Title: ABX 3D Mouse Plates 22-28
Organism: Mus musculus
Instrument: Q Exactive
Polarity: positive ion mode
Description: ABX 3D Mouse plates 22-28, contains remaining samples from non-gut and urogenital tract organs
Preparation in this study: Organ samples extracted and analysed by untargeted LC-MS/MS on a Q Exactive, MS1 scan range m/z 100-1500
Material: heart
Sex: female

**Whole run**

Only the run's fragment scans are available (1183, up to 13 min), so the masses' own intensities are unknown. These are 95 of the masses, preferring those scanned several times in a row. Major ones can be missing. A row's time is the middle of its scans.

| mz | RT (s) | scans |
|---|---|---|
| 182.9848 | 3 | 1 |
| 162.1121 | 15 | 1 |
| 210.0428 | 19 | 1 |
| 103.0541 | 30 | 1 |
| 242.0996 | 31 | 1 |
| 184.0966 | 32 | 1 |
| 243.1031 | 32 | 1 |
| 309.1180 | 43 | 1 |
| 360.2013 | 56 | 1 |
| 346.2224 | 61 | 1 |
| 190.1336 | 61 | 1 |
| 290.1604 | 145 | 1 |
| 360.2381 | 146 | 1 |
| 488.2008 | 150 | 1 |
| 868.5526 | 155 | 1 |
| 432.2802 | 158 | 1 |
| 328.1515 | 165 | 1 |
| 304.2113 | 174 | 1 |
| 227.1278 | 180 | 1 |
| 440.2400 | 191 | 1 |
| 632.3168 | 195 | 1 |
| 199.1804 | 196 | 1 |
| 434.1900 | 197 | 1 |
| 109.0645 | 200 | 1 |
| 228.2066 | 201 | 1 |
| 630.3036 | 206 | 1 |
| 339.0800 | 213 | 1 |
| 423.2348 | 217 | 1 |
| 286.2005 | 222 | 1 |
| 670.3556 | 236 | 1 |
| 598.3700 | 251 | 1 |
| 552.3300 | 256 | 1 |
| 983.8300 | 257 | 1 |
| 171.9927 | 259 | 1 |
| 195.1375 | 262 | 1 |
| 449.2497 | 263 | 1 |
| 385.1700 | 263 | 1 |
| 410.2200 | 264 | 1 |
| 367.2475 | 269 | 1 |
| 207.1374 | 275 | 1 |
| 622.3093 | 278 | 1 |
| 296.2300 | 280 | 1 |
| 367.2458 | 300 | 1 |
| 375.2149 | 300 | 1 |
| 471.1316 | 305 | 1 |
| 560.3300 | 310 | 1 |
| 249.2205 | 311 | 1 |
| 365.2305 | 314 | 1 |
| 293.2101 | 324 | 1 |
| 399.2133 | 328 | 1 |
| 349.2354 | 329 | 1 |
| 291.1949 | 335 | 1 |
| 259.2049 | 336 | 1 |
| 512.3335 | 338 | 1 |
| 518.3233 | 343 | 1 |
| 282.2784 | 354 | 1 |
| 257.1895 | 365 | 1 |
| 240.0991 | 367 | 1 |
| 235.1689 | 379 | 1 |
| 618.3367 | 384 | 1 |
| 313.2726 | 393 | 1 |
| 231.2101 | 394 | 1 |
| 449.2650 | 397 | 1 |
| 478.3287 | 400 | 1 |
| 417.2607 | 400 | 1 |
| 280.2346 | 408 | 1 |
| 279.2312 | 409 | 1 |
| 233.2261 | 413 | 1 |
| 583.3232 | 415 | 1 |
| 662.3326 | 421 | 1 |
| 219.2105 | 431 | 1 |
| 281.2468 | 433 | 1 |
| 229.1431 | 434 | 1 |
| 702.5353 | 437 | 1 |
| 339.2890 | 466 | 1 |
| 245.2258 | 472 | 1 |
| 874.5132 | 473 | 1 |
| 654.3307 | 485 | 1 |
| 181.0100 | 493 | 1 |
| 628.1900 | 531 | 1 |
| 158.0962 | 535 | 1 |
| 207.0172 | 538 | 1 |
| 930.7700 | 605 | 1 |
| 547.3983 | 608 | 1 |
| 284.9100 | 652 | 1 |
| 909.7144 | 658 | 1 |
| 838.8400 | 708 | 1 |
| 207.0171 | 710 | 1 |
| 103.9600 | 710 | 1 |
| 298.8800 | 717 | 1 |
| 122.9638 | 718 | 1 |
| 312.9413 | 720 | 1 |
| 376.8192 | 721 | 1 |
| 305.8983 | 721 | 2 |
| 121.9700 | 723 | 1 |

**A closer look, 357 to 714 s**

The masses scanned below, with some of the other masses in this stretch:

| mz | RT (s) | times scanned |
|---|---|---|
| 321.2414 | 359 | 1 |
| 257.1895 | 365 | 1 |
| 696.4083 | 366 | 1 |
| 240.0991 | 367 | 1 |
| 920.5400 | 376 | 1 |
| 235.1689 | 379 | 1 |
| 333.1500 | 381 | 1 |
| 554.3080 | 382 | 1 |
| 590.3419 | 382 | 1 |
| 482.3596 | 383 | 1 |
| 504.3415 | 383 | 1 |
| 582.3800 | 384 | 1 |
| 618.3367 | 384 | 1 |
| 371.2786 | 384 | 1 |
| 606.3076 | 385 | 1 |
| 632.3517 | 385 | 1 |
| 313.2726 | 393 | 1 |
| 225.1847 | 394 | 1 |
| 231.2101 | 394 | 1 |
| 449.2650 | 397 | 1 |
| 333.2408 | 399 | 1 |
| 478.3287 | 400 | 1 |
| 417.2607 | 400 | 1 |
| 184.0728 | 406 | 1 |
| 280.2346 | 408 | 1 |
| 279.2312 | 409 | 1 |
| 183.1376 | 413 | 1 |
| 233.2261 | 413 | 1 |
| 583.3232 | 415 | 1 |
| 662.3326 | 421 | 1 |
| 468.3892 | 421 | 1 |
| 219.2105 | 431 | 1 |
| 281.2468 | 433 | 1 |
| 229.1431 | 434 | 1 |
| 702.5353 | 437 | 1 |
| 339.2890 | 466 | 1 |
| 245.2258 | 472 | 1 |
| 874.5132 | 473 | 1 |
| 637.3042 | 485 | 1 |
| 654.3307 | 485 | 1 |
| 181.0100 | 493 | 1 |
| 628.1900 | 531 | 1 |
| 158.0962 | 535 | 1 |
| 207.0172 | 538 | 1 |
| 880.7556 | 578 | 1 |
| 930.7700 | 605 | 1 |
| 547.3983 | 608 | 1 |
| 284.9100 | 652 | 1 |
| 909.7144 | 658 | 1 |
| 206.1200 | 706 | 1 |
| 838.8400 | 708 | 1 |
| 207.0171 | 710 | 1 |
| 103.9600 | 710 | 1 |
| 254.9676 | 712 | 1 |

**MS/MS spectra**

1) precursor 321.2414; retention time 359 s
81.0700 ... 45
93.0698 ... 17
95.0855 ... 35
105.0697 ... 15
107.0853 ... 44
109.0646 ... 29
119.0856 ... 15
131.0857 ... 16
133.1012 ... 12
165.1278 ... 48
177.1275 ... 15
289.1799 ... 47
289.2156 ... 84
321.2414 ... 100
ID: Losses from the precursor: CH4O to 289.2156. Fragments with one fitting formula: 165.1278 C11H17O+, 133.1012 C10H13+, 131.0857 C10H11+, 119.0856 C9H11+, 109.0646 C7H9O+, 107.0853 C8H11+, 105.0697 C8H9+, 95.0855 C7H11+, 93.0698 C7H9+, 81.0700 C6H9+.

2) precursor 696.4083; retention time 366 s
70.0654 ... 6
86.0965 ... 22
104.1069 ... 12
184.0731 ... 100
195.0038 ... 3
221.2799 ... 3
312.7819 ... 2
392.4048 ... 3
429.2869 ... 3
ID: Ranked ion formulas (unconfirmed): C40H58NO9+ 0.30. Fragments with one fitting formula: 104.1069 C5H14NO+, 86.0965 C5H12N+, 70.0654 C4H8N+.

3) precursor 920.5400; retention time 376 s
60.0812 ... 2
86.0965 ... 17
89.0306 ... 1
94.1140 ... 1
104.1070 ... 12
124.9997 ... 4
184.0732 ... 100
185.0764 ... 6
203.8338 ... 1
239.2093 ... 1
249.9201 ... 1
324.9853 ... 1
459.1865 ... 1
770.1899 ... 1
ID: Fragments with one fitting formula: 104.1070 C5H14NO+, 86.0965 C5H12N+.

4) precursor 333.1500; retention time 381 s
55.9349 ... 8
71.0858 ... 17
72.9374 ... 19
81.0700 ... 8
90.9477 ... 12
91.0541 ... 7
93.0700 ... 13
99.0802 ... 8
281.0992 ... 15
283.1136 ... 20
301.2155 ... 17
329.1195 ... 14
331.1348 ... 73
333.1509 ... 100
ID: Fragments with one fitting formula: 99.0802 C6H11O+, 93.0700 C7H9+, 91.0541 C7H7+, 81.0700 C6H9+, 71.0858 C5H11+.

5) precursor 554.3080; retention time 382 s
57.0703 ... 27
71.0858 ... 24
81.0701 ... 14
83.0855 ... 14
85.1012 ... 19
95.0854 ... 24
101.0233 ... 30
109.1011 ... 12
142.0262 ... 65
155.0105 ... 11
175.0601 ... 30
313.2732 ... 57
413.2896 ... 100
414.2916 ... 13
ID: Likely the lipid PE 20:1;O2 (C25H48NO10P, [M+H]+). Estimated probability 0.83.
Annotated peaks: 57.0703: C4H9+; 71.0858: C5H11+; 81.0701: C6H9+; 83.0855: C6H11+; 85.1012: C6H13+; 95.0854: C7H11+; 101.0233: C4H5O3+; 109.1011: C8H13+; 142.0262: C2H9NO4P+; 155.0105: C3H8O5P+; 175.0601: C7H11O5+; 313.2732: C19H37O3+; 413.2896: C23H41O6+ (loss of C2H8NO4P)

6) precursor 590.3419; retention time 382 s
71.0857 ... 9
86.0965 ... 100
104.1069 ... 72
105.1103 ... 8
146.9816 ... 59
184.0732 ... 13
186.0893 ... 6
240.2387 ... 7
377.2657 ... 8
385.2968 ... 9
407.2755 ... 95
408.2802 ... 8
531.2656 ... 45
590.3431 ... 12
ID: Tentatively the lipid PC 19:0;O (C27H54NO9P, [M+Na]+). Estimated probability 0.73.
Annotated peaks: 71.0857: C5H11+; 86.0965: C5H12N+; 104.1069: C5H14NO+; 146.9816: C2H5NaO4P+; 377.2657: C21H38NaO4+; 407.2755: C22H40NaO5+ (loss of C5H14NO4P); 590.3431: precursor

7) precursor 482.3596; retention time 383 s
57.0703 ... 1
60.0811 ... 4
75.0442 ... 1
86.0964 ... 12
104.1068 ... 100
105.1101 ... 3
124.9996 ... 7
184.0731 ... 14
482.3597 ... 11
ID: LPC O-16:0, C24H52NO6P, [M+H]+ (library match). Branching and the place of the chain on the backbone are not determined.
Annotated peaks: 57.0703: C4H9+; 60.0811: C3H10N+; 75.0442: C3H7O2+; 86.0964: C5H12N+; 104.1068: C5H14NO+; 124.9996: C2H6O4P+; 184.0731: C5H15NO4P+; 482.3597: precursor

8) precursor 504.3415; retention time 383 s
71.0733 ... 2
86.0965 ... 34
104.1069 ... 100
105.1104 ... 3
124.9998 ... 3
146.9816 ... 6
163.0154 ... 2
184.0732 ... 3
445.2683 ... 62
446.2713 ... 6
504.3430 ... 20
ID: Appears at about the same time as scan 7, and together they fit one molecule, C24H52NO6P, as [M+H]+ there and [M+Na]+ here. Tentatively the lipid LPC O-16:0 (C24H52NO6P, [M+Na]+). Estimated probability 0.64.
Annotated peaks: 86.0965: C5H12N+; 104.1069: C5H14NO+; 146.9816: C2H5NaO4P+; 445.2683: C21H43NaO6P+ (loss of C3H9N); 504.3430: precursor

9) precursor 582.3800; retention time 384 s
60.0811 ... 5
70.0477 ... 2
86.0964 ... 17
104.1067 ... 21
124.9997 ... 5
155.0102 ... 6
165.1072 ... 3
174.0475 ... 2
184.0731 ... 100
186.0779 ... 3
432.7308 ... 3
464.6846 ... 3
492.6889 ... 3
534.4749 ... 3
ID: Fragments with one fitting formula: 104.1067 C5H14NO+, 86.0964 C5H12N+. Possible markers: 104.1067 (choline).

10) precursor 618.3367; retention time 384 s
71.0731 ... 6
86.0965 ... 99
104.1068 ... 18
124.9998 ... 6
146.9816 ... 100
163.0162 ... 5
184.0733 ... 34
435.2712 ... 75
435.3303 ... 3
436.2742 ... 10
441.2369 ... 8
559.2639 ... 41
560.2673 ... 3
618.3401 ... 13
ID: Tentatively the lipid PC 20:1;O2 (C28H54NO10P, [M+Na]+). Estimated probability 0.53.
Annotated peaks: 86.0965: C5H12N+; 104.1068: C5H14NO+; 146.9816: C2H5NaO4P+; 435.2712: C23H40NaO6+ (loss of C5H14NO4P); 441.2369: C21H39NaO6P+ (loss of C7H15NO4); 559.2639: C25H45NaO10P+ (loss of C3H9N); 618.3401: precursor

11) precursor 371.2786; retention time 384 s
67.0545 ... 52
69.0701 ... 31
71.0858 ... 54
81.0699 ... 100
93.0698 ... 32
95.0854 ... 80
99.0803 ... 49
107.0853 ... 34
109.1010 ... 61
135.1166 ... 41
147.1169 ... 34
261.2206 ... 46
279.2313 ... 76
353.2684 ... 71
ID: Likely formula C21H38O5 ([M+H]+, ion C21H39O5+). Estimated probability 0.71.
Annotated peaks: 67.0545: C5H7+; 69.0701: C5H9+; 71.0858: C5H11+; 81.0699: C6H9+; 93.0698: C7H9+; 95.0854: C7H11+; 99.0803: C6H11O+; 107.0853: C8H11+; 109.1010: C8H13+; 135.1166: C10H15+; 147.1169: C11H15+; 261.2206: C18H29O+; 279.2313: C18H31O2+ (loss of C3H8O3); 353.2684: C21H37O4+ (loss of H2O)

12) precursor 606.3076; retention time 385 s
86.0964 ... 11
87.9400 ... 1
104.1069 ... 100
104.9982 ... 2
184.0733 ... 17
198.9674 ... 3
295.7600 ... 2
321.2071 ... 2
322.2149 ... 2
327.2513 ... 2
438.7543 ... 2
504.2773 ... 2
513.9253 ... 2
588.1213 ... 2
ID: Fragments with one fitting formula: 104.1069 C5H14NO+, 86.0964 C5H12N+. Possible markers: 104.1069 (choline).

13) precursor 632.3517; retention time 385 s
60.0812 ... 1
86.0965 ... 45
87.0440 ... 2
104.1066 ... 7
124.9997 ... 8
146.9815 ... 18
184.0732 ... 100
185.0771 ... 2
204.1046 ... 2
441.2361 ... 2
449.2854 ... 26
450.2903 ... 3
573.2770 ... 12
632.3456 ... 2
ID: Tentative composition C29H56NNaO10P+. Another ion of the same compound would help confirm this. Estimated probability 0.76.
Annotated peaks: 86.0965: C5H12N+; 104.1066: C5H14NO+; 146.9815: C2H5NaO4P+; 449.2854: C24H42NaO6+ (loss of C5H14NO4P); 573.2770: C26H47NaO10P+ (loss of C3H9N); 632.3456: precursor

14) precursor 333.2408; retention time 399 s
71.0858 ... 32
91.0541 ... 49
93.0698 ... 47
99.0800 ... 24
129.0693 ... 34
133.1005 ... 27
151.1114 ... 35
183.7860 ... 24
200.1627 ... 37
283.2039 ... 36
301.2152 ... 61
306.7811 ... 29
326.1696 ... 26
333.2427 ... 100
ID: Ion formula C21H33O3+; adduct and structure open. A better scan would help confirm this. Estimated probability 0.93.
Annotated peaks: 71.0858: C5H11+; 91.0541: C7H7+; 93.0698: C7H9+; 99.0800: C6H11O+; 129.0693: C10H9+; 133.1005: C10H13+; 151.1114: C10H15O+ (loss of C11H18O2); 301.2152: C20H29O2+ (loss of CH4O); 333.2427: precursor

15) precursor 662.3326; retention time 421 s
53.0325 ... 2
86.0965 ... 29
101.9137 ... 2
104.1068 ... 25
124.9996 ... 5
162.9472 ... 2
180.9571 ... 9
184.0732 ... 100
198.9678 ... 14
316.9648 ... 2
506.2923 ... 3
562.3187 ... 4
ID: Fragments with one fitting formula: 104.1068 C5H14NO+, 86.0965 C5H12N+. Possible markers: 104.1068 (choline).

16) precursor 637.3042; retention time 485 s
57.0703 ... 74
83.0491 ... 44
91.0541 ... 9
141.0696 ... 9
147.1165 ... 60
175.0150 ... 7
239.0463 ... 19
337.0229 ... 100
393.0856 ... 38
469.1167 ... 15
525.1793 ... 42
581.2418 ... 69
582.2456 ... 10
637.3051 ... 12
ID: Tentative composition C33H51O8P2+. Estimated probability 0.66.
Structure candidates for C33H50O8P2 [M+H]+, most likely first: 0.49 CC(C)(C)c1ccc(OP2(=O)OCC3(CO2)COP(=O)(Oc2ccc(C(C)(C)C)cc2C(C)(C)C)OC3)c(C(C)(C)C)c1; 0.51 none of these
Annotated peaks: 57.0703: C4H9+; 83.0491: C5H7O+; 91.0541: C7H7+; 141.0696: C11H9+; 147.1165: C11H15+; 175.0150: C6H8O4P+; 239.0463: C11H12O4P+; 337.0229: C11H15O8P2+; 393.0856: C15H23O8P2+; 469.1167: C21H27O8P2+ (loss of C12H24); 525.1793: C25H35O8P2+ (loss of C8H16); 581.2418: C29H43O8P2+ (loss of C4H8); 637.3051: precursor

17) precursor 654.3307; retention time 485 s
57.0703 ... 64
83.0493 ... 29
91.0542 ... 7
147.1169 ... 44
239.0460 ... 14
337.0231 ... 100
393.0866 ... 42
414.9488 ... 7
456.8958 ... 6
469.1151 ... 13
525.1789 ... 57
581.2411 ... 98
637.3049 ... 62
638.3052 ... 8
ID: Tentative composition C33H54NO8P2+. Estimated probability 0.79.
Structure candidates for C33H50O8P2 [M+NH4]+, most likely first: 0.51 CC(C)(C)c1ccc(OP2(=O)OCC3(CO2)COP(=O)(Oc2ccc(C(C)(C)C)cc2C(C)(C)C)OC3)c(C(C)(C)C)c1; 0.49 none of these
Annotated peaks: 57.0703: C4H9+; 83.0493: C5H7O+; 91.0542: C7H7+; 147.1169: C11H15+; 239.0460: C11H12O4P+; 337.0231: C11H15O8P2+; 393.0866: C15H23O8P2+; 469.1151: C21H27O8P2+ (loss of C12H27N); 525.1789: C25H35O8P2+ (loss of C8H19N); 581.2411: C29H43O8P2+ (loss of C4H11N); 637.3049: C33H51O8P2+ (loss of NH3)

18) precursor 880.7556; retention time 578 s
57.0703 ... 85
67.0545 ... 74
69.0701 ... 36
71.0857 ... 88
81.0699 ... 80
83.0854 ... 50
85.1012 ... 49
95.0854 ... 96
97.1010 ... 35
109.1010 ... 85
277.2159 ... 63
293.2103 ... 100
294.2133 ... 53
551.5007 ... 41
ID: Tentative composition C53H102NO8+.
Annotated peaks: 57.0703: C4H9+; 67.0545: C5H7+; 69.0701: C5H9+; 71.0857: C5H11+; 81.0699: C6H9+; 83.0854: C6H11+; 85.1012: C6H13+; 95.0854: C7H11+; 97.1010: C7H13+; 109.1010: C8H13+; 277.2159: C18H29O2+; 293.2103: C18H29O3+; 551.5007: C35H67O4+

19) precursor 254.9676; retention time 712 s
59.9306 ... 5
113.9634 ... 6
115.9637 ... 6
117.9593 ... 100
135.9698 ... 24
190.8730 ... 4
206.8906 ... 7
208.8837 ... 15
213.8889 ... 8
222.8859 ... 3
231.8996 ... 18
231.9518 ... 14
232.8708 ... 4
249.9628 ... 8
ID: Likely inorganic or metal-containing ion. Estimated probability 0.80.

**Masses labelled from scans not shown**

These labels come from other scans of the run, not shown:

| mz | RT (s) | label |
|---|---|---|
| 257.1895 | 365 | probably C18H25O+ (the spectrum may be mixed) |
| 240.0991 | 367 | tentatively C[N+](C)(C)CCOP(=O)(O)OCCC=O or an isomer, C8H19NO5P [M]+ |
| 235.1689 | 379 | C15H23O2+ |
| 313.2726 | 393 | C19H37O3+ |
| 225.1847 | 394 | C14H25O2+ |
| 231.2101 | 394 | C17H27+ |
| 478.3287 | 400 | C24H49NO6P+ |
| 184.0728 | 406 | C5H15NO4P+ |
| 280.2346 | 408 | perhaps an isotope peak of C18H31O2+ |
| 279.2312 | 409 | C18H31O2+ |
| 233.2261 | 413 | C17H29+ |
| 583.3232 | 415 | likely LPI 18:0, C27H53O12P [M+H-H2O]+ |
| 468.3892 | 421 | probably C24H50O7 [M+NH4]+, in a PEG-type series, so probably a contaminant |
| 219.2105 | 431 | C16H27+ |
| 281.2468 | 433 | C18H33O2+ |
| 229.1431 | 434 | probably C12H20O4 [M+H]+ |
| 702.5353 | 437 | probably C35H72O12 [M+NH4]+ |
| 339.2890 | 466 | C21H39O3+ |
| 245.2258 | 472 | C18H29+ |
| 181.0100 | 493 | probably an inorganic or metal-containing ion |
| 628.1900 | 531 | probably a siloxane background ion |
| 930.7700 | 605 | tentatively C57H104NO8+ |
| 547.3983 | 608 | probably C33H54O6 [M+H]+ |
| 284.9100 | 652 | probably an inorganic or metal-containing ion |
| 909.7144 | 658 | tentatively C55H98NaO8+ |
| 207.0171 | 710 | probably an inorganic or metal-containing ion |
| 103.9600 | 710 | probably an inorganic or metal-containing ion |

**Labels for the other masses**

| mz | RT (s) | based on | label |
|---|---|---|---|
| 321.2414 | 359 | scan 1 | unknown |
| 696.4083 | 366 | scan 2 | unknown |
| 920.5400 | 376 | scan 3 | unknown |
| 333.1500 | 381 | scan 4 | unknown |
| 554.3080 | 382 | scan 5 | likely PE 20:1;O2, C25H48NO10P [M+H]+ |
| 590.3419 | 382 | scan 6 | tentatively PC 19:0;O, C27H54NO9P [M+Na]+ |
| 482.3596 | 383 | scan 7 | putatively LPC O-16:0, C24H52NO6P [M+H]+ |
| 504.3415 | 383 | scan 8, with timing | probably [M+Na]+ of the molecule that gives 482.3596 (putatively LPC O-16:0) |
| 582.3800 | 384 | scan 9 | unknown |
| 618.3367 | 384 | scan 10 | tentatively PC 20:1;O2, C28H54NO10P [M+Na]+ |
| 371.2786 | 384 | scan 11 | probably C21H38O5 [M+H]+ |
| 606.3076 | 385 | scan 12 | unknown |
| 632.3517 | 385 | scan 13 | tentatively C29H56NNaO10P+ |
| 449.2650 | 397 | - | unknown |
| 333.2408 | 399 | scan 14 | probably C21H33O3+ |
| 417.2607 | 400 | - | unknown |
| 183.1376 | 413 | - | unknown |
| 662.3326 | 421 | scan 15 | unknown |
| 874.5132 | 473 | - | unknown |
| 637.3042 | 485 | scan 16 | tentatively C33H51O8P2+ |
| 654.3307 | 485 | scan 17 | tentatively C33H54NO8P2+ |
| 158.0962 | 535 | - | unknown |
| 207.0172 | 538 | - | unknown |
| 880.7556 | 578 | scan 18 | tentatively C53H102NO8+ |
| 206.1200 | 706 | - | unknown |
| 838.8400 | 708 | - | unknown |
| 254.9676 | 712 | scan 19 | probably an inorganic or metal-containing ion |

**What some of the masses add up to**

- At 383 s, 2 masses probably come from one molecule, putatively LPC O-16:0 (C24H52NO6P): 482.3596 [M+H]+ and 504.3415 [M+Na]+.